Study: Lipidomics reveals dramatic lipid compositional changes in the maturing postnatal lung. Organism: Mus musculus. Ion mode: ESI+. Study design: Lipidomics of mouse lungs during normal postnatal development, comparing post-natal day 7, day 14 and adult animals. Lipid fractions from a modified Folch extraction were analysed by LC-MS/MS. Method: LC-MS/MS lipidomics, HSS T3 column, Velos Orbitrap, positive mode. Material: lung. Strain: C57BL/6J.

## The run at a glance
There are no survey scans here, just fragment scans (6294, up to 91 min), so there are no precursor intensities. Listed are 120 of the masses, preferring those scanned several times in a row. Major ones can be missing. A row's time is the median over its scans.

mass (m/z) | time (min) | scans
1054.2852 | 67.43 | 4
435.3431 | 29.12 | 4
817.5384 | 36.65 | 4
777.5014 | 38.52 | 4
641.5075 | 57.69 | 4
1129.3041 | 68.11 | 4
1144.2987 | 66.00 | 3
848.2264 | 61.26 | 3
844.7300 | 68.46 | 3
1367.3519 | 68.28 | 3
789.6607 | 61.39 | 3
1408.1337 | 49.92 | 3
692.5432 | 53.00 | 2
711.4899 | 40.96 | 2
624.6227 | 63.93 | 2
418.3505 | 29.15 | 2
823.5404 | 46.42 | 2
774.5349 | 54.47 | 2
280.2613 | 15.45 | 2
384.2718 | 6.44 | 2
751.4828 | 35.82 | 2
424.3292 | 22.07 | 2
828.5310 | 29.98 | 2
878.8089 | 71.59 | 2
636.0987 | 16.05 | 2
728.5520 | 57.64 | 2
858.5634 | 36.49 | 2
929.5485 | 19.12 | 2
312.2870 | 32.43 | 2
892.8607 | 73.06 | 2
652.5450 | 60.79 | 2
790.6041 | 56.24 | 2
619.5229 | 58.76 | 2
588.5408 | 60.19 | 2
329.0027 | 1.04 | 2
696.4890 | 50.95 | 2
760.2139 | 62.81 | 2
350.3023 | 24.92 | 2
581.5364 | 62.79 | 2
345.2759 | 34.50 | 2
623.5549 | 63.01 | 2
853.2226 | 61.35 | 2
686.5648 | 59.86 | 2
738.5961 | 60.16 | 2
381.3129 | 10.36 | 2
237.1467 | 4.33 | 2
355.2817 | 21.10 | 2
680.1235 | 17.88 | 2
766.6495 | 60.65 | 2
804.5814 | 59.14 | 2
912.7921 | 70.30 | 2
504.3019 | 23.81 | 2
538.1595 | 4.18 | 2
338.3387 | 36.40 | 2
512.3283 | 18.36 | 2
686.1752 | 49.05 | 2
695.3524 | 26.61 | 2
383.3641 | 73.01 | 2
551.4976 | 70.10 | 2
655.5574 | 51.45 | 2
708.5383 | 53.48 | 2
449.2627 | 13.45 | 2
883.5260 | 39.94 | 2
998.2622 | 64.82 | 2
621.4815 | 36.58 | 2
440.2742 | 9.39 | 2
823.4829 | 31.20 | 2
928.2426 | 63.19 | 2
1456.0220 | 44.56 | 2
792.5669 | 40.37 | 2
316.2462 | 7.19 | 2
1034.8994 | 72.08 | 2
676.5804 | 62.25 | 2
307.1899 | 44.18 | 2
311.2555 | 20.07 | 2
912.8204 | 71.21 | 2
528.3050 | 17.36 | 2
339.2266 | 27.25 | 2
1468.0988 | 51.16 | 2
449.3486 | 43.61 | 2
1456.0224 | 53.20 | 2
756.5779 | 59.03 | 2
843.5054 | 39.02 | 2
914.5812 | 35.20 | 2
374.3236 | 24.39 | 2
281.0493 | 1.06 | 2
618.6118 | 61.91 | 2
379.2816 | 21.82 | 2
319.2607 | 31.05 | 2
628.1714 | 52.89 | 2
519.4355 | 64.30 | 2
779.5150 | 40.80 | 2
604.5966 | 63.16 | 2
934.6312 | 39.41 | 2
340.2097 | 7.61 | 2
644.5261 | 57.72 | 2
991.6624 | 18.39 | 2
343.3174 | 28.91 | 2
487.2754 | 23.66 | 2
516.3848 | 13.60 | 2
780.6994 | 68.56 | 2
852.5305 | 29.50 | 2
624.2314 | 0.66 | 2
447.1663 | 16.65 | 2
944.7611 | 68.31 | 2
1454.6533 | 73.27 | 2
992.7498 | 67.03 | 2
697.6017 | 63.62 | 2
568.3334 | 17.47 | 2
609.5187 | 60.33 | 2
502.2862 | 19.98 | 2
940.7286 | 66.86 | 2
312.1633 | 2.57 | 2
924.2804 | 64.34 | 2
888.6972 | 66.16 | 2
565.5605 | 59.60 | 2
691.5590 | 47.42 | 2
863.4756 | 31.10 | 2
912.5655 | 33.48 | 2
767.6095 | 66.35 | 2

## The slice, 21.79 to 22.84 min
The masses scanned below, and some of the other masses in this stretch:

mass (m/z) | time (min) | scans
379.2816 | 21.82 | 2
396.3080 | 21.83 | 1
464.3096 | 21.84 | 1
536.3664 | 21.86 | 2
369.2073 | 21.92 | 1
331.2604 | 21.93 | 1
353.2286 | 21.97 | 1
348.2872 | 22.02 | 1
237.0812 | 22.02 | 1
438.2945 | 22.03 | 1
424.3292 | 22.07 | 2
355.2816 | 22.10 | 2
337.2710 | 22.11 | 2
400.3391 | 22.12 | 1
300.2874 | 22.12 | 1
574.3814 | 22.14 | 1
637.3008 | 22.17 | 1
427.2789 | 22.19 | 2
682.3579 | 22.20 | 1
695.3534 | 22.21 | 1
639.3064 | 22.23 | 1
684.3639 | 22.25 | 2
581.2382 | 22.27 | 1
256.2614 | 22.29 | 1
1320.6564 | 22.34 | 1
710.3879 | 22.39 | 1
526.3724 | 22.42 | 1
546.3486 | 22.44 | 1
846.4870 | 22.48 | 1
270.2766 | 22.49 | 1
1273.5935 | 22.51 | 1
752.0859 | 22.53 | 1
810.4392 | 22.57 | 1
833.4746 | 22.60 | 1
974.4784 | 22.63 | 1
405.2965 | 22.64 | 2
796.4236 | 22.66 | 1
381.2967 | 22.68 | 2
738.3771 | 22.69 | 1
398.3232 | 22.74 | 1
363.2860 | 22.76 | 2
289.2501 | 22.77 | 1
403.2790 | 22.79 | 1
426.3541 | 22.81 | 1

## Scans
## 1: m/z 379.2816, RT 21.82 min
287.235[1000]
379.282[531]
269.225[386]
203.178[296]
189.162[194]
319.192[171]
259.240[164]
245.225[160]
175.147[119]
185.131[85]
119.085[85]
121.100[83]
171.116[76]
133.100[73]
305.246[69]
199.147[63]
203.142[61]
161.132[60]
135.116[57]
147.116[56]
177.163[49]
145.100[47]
C23H39O4+; most likely C23H38O4 as [M+H]+. No structure assigned. Likely class: Glycerolipids.
Peak assignments:
- m/z 119.085 C9H11+
- m/z 121.100 C9H13+
- m/z 133.100 C10H13+
- m/z 135.116 C10H15+
- m/z 145.100 C11H13+
- m/z 147.116 C11H15+
- m/z 161.132 C12H17+
- m/z 171.116 C13H15+
- m/z 175.147 C13H19+
- m/z 177.163 C13H21+
- m/z 185.131 C14H17+
- m/z 189.162 C14H21+
- m/z 199.147 C15H19+
- m/z 203.142 C14H19O+
- m/z 203.178 C15H23+
- m/z 245.225 C18H29+
- m/z 259.240 C19H31+
- m/z 269.225 C20H29+
- m/z 287.235 C20H31O+ (loss of C3H8O3)
- m/z 305.246 C20H33O2+ (loss of C3H6O2)
- m/z 379.282 precursor

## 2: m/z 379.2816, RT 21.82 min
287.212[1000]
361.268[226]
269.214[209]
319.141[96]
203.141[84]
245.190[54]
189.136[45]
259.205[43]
The ion is C23H39O4+. This scan alone may not settle the call. Much of the strong signal is not assigned to this ion.

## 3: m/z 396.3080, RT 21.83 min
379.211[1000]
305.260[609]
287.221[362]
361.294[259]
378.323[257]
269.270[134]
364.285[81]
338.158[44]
Ion formula probably C23H42NO4+. This scan alone may not settle the call. Much of the strong signal is not assigned to this ion.

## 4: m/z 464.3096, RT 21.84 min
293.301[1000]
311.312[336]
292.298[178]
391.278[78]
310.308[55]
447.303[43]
The ion is C23H47NO6P+. Much of the strong signal is not assigned to this ion.

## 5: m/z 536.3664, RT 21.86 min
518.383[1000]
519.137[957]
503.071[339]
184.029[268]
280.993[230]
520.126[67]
The ion is C27H55NO7P+. This scan alone may not settle the call. Much of the strong signal is not assigned to this ion.

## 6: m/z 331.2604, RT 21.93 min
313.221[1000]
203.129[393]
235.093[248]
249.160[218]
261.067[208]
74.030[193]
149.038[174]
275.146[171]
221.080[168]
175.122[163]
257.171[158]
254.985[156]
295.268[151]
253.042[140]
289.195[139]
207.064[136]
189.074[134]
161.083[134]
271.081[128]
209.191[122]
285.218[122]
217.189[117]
Ion formula probably C22H35O2+. This scan alone may not settle the call. Much of the strong signal is not assigned to this ion.

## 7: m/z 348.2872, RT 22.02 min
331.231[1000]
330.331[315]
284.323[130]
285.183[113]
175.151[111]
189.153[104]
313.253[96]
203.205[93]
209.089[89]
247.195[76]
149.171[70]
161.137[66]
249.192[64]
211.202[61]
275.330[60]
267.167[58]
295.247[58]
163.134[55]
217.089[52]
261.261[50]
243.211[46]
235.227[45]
Ion formula probably C22H38NO2+. Much of the strong signal is not assigned to this ion.

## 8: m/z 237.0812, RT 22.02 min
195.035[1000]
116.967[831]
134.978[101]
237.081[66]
Likely inorganic or metal-containing ion.

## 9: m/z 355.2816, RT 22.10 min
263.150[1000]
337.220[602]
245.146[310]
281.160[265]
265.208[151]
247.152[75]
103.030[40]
The ion is C21H39O4+. This scan alone may not settle the call. Much of the strong signal is not assigned to this ion.

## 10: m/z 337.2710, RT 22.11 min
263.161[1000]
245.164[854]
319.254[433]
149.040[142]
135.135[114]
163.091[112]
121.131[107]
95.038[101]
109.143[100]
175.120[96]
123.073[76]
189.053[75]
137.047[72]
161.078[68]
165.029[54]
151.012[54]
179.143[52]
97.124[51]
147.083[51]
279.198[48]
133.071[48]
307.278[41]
The ion is C21H37O3+. This scan alone may not settle the call. Much of the strong signal is not assigned to this ion.

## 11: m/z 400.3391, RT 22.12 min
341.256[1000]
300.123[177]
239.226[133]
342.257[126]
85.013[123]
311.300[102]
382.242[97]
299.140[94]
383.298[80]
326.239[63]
Ion formula probably C23H46NO4+. This scan alone may not settle the call.

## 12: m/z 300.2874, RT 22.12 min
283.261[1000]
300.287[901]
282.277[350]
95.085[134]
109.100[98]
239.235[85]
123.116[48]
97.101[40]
[M+H]+ of C18H37NO2; probably Palmitoylethanolamide, CCCCCCCCCCCCCCCC(=O)NCCO or a near isomer. Likely class: Organonitrogen compounds.
Peak assignments:
- m/z 95.085 C7H11+
- m/z 97.101 C7H13+
- m/z 109.100 C8H13+
- m/z 123.116 C9H15+
- m/z 239.235 C16H31O+ (loss of C2H7NO)
- m/z 282.277 C18H36NO+ (loss of H2O)
- m/z 283.261 C18H35O2+ (loss of NH3)
- m/z 300.287 precursor

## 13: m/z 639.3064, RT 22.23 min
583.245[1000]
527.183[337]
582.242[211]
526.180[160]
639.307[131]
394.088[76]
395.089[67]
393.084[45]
Precursor loses C4H8 to 583.245. Ranked ion formulas (unconfirmed): C31H47N2O12+ 0.09. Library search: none.

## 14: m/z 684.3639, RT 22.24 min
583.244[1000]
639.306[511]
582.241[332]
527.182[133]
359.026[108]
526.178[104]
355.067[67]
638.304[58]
Likely siloxane background ion. This scan alone may not settle the call.

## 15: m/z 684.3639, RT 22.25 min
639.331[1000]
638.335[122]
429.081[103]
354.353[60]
Likely siloxane background ion. This scan alone may not settle the call.

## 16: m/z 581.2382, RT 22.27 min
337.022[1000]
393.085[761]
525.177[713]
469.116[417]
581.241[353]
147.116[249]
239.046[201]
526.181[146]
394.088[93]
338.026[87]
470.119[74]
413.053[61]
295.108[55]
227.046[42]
Precursor loses C4H8 to 525.177. Fragments with one fitting formula: 147.116 C11H15+. No formula scored well. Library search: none.

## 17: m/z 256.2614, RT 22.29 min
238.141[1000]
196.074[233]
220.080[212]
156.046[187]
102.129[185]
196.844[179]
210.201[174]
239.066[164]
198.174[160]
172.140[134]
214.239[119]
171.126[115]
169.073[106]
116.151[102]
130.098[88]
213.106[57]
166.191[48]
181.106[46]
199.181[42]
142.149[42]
Ion formula probably C16H34NO+. Much of the strong signal is not assigned to this ion.

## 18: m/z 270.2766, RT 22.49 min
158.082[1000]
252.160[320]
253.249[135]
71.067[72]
Ion formula probably C17H36NO+. Much of the strong signal is not assigned to this ion.

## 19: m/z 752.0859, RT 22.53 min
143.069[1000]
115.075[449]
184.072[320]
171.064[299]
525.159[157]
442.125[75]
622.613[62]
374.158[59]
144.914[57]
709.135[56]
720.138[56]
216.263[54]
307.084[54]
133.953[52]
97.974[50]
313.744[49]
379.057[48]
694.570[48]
Fragments with one fitting formula: 143.069 C7H11O3+, 115.075 C6H11O2+. No formula scored well. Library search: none.

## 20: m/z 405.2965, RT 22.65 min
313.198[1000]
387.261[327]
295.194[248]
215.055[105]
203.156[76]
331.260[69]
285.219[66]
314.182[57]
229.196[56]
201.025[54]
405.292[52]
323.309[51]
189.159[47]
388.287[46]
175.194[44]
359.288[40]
The ion is C25H41O4+. This scan alone may not settle the call. Much of the strong signal is not assigned to this ion.

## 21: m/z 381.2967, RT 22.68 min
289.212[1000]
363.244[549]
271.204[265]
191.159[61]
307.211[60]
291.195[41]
The ion is C23H41O4+. This scan alone may not settle the call. Much of the strong signal is not assigned to this ion.

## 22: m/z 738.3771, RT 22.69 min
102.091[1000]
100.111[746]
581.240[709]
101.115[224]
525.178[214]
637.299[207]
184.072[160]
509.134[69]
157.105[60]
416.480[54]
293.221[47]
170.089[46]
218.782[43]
Fragments with one fitting formula: 102.091 C5H12NO+, 100.111 C6H14N+. No formula scored well. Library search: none.

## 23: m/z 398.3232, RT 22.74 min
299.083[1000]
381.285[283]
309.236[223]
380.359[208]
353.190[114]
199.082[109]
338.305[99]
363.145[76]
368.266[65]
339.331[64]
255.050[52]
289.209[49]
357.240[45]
Ion formula probably C23H44NO4+. Another ion of the same compound would help confirm this. Much of the strong signal is not assigned to this ion.

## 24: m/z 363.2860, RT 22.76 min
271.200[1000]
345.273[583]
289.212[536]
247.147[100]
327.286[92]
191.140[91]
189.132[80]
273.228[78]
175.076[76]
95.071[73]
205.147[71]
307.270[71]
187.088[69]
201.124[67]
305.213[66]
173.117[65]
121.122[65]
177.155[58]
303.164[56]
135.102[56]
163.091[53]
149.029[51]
Ion formula probably C23H39O3+. Much of the strong signal is not assigned to this ion.

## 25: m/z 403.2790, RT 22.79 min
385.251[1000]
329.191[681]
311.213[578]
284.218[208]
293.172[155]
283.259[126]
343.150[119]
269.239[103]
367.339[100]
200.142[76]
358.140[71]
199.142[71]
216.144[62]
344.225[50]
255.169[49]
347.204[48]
Ion formula probably C23H40NaO4+. Another ion of the same compound would help confirm this.

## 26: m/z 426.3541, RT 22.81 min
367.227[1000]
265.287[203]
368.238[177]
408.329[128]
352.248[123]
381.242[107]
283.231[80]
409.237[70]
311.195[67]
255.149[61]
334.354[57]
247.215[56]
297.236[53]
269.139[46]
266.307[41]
Ion formula probably C25H48NO4+. Much of the strong signal is not assigned to this ion.

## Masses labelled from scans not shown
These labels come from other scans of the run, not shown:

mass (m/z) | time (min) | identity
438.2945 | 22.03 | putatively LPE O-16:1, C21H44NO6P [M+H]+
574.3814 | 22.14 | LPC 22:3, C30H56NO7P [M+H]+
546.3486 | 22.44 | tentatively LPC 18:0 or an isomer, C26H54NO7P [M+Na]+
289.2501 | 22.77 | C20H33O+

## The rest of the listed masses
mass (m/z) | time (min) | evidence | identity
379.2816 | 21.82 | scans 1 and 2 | probably C23H38O4 [M+H]+
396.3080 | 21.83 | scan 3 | tentatively C23H42NO4+ (the spectrum may be mixed)
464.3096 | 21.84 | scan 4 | probably C23H47NO6P+ (the spectrum may be mixed)
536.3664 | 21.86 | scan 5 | probably C27H55NO7P+ (the spectrum may be mixed)
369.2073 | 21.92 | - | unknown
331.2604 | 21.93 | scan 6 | tentatively C22H35O2+ (the spectrum may be mixed)
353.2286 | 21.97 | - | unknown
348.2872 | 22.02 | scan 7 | tentatively C22H38NO2+ (the spectrum may be mixed)
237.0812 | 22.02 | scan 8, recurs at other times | probably an inorganic or metal-containing ion (perhaps background, or a peak's tail)
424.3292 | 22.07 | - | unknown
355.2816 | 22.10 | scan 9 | probably C21H39O4+ (the spectrum may be mixed)
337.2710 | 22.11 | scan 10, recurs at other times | probably C21H37O3+ (the spectrum may be mixed) (perhaps background, or a peak's tail)
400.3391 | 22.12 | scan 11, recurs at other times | tentatively C23H46NO4+ (perhaps background, or a peak's tail)
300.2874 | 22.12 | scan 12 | likely Palmitoylethanolamide or an isomer, C18H37NO2 [M+H]+
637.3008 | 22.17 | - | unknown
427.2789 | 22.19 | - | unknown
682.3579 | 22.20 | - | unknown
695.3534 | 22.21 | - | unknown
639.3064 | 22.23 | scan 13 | unknown
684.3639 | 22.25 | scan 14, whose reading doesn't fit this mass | unknown
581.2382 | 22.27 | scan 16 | unknown
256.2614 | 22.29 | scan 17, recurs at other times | tentatively C16H34NO+ (the spectrum may be mixed) (perhaps background, or a peak's tail)
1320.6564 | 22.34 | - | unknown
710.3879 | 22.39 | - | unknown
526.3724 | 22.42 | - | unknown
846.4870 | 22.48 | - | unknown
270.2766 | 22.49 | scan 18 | tentatively C17H36NO+ (the spectrum may be mixed)
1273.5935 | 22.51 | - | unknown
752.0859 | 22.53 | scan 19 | unknown
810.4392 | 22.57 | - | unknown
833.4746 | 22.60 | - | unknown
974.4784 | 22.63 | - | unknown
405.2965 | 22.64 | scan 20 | probably C25H41O4+ (the spectrum may be mixed)
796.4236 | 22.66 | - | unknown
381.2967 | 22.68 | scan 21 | probably C23H41O4+ (the spectrum may be mixed)
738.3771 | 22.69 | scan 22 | unknown
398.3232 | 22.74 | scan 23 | tentatively C23H44NO4+ (the spectrum may be mixed)
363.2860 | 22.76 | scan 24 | tentatively C23H39O3+ (the spectrum may be mixed)
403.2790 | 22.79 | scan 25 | tentatively C23H40NaO4+
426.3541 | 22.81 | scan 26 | tentatively C25H48NO4+ (the spectrum may be mixed)